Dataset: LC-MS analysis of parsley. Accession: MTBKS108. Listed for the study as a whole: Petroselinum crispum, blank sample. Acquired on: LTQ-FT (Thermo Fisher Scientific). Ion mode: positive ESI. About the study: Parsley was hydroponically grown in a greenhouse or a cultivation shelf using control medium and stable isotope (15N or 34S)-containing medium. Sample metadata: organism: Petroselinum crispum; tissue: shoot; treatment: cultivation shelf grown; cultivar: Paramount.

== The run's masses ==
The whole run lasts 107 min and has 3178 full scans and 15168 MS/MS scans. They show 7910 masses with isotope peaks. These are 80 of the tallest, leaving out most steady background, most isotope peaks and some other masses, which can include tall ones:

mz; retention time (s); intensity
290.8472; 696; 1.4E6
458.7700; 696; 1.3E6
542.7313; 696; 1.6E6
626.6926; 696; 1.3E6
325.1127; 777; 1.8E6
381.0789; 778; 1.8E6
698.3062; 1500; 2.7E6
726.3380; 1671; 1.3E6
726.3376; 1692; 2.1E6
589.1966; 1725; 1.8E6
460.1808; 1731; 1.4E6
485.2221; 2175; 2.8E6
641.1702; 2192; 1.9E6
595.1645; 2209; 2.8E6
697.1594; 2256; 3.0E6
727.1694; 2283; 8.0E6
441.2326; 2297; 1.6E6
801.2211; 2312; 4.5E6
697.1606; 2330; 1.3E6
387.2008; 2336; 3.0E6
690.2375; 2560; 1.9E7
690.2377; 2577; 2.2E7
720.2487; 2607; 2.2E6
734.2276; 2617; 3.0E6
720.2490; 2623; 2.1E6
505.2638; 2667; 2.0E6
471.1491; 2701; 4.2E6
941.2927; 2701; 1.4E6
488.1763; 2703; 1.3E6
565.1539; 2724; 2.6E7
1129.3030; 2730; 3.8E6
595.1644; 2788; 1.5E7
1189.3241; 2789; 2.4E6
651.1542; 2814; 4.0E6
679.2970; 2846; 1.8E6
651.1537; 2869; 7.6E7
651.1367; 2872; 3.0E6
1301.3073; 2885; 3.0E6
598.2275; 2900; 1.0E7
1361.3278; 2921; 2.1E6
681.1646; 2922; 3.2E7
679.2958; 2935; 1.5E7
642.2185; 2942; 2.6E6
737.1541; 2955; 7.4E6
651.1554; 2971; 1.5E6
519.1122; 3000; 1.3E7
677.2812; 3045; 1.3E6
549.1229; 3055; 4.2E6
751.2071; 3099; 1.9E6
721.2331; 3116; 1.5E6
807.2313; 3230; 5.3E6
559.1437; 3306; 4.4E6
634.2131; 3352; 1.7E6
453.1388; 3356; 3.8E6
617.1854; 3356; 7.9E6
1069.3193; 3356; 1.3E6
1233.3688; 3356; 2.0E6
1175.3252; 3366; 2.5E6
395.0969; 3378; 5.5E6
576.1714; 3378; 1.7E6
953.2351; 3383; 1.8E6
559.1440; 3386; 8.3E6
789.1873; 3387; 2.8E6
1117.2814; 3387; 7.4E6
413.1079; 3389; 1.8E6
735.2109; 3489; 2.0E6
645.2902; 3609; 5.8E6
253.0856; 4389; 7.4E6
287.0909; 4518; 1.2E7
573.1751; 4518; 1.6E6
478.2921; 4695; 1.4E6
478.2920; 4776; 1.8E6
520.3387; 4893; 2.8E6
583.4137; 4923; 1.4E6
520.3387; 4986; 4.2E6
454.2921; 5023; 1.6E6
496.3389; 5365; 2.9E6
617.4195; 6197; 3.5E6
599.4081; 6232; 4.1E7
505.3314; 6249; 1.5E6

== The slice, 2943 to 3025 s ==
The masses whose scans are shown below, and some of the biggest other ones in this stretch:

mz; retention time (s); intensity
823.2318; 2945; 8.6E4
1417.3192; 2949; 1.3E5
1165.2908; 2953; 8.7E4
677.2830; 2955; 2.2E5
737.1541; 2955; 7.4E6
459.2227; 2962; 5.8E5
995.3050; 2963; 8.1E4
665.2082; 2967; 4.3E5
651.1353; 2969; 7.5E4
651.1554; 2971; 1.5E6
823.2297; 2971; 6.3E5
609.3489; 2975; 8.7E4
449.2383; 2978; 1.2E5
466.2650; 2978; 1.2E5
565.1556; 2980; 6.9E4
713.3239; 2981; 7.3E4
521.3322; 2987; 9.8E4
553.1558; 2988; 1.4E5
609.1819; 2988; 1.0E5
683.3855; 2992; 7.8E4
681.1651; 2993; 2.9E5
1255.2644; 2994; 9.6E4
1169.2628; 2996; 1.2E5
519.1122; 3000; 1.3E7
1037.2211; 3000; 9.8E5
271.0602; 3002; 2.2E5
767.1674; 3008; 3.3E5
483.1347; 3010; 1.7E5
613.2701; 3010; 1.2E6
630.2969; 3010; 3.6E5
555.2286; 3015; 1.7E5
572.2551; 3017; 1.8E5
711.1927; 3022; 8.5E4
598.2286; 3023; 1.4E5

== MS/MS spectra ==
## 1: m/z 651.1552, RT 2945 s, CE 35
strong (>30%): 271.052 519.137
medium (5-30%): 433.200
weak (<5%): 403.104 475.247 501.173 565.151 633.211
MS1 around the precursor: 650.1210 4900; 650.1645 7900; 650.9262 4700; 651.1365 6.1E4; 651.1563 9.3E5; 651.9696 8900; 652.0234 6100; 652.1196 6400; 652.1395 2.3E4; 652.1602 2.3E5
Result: Tentative formulas, best first: C27H32NaO17+, score 0.12.

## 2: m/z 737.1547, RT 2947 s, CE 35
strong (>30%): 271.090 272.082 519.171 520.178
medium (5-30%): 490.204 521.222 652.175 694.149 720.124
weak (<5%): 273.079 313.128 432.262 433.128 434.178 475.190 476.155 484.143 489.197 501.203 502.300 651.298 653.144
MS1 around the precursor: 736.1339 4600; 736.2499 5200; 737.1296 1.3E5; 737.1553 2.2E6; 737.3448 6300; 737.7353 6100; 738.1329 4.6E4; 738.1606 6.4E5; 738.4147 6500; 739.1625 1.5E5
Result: Tentative formulas, best first: C26H34N4O19P+, score 0.11.

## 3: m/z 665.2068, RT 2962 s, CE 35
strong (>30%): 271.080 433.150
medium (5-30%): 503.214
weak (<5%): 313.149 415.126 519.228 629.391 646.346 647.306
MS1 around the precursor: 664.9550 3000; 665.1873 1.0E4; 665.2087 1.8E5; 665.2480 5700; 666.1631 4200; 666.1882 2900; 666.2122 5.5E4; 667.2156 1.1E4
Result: Tentative formulas, best first: C25H38N4O15P+, score 0.13.

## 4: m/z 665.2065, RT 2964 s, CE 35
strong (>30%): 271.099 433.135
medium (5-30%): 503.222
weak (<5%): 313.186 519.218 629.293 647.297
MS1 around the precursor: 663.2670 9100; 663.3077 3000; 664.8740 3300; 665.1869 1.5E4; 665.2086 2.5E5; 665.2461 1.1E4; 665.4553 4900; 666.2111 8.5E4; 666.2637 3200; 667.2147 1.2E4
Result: Tentative composition C31H37O16+. A better scan would help confirm this.

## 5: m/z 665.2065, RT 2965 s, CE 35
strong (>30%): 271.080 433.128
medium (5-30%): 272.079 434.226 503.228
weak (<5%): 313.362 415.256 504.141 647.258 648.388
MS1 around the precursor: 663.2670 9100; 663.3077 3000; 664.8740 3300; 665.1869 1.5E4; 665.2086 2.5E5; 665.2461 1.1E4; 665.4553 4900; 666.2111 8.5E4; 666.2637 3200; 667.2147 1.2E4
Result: Tentative composition C31H37O16+. A better scan would help confirm this.

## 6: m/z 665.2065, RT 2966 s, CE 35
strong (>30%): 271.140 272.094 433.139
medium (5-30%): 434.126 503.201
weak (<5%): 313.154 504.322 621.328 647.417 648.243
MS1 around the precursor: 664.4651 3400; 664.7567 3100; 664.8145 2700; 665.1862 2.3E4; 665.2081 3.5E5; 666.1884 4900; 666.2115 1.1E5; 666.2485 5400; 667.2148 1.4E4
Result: Tentative composition C31H37O16+. A better scan would help confirm this.
Peak assignments: 271.140 C10H23O8+

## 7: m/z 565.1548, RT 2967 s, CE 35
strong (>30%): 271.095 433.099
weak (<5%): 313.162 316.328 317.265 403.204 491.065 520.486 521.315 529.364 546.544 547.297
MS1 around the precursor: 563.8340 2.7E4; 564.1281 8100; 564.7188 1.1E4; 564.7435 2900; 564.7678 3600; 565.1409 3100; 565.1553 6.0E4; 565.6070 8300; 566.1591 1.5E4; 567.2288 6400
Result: Tentative composition C26H29O14+. A better scan would help confirm this.

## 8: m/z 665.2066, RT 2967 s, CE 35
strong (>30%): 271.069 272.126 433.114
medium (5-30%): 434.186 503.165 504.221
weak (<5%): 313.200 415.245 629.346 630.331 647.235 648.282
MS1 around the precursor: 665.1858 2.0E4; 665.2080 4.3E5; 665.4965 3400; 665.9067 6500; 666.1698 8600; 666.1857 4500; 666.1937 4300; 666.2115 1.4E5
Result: Tentative composition C31H37O16+. A better scan would help confirm this.

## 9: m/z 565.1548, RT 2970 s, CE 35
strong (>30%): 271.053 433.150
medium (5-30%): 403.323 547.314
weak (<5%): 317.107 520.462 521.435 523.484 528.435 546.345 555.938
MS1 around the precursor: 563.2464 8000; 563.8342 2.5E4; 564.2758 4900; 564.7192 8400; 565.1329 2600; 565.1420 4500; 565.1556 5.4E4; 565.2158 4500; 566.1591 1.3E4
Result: Tentative composition C26H29O14+. A better scan would help confirm this.
Peak assignments: 433.150 C22H25O9+ | 317.107 C10H21O11+

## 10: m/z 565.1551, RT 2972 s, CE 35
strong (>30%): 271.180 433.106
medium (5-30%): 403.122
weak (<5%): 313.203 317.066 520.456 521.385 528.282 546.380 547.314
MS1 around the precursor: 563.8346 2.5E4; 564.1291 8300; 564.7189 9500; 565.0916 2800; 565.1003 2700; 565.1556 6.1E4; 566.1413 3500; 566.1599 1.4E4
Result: Tentative composition C26H29O14+. A better scan would help confirm this. Some main peaks are unassigned, so the spectrum may be mixed.

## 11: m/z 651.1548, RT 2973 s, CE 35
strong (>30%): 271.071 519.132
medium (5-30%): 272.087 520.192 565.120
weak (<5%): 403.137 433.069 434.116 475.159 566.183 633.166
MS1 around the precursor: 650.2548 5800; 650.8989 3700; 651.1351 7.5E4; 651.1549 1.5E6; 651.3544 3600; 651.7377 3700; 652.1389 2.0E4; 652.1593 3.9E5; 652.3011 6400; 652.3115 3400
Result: Tentative formulas, best first: C37H26F3N2O4S+, score 0.23.

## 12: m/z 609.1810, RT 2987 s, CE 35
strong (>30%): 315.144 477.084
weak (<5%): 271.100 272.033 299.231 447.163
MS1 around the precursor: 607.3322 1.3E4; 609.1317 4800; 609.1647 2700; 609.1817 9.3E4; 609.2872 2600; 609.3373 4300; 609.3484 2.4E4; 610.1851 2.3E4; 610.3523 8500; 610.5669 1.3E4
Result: Tentative composition C28H33O15+. A better scan would help confirm this.
Peak assignments: 315.144 C15H23O7+

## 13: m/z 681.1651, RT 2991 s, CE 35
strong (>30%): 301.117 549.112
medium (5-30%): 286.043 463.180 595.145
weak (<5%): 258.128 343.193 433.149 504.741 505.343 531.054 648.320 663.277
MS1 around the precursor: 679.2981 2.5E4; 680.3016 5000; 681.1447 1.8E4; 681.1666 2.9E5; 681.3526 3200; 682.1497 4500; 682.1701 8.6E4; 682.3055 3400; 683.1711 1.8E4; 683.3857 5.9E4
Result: Tentative formulas, best first: C24H34N4O17P+, score 0.16.

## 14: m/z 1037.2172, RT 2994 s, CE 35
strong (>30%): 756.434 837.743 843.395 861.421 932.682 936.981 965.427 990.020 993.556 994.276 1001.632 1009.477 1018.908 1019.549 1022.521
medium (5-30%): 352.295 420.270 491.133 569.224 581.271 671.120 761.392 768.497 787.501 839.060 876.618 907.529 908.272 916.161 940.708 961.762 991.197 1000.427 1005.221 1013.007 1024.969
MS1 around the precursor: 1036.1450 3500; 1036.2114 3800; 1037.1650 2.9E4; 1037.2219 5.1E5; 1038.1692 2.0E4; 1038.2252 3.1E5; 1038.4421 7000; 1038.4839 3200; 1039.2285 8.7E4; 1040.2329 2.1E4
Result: Tentative composition C48H45O26+. A better scan would help confirm this. Some main peaks are unassigned, so the spectrum may be mixed.

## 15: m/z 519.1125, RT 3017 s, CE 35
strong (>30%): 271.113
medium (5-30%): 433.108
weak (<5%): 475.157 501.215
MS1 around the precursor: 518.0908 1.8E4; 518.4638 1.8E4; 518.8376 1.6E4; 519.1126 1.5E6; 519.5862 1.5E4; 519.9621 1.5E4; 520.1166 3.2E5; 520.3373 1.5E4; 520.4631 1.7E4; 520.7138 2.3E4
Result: Tentative composition C24H23O13+. A better scan would help confirm this.

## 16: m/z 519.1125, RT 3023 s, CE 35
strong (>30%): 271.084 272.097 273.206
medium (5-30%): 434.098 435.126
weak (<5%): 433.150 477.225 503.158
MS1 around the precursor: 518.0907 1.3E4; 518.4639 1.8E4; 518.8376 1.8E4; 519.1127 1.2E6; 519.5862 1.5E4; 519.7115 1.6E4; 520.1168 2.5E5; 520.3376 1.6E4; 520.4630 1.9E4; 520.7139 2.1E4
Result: Tentative composition C24H23O13+. A better scan would help confirm this. Some main peaks are unassigned, so the spectrum may be mixed.

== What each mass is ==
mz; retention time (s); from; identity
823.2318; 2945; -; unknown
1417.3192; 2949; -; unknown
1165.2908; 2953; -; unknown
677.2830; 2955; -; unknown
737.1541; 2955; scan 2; unknown
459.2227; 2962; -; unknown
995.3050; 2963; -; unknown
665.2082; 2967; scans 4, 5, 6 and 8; tentatively C31H37O16+
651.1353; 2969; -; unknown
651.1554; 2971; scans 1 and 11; unknown
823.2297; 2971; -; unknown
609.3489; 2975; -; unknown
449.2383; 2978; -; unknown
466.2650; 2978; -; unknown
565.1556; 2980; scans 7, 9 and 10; tentatively C26H29O14+
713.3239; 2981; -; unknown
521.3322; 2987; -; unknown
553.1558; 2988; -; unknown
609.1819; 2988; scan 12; tentatively C28H33O15+
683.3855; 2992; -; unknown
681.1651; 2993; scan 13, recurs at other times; unknown (perhaps background, or a peak's tail)
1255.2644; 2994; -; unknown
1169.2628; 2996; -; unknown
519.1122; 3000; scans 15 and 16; tentatively C24H23O13+
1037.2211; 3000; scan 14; tentatively C48H45O26+ (the spectrum may be mixed)
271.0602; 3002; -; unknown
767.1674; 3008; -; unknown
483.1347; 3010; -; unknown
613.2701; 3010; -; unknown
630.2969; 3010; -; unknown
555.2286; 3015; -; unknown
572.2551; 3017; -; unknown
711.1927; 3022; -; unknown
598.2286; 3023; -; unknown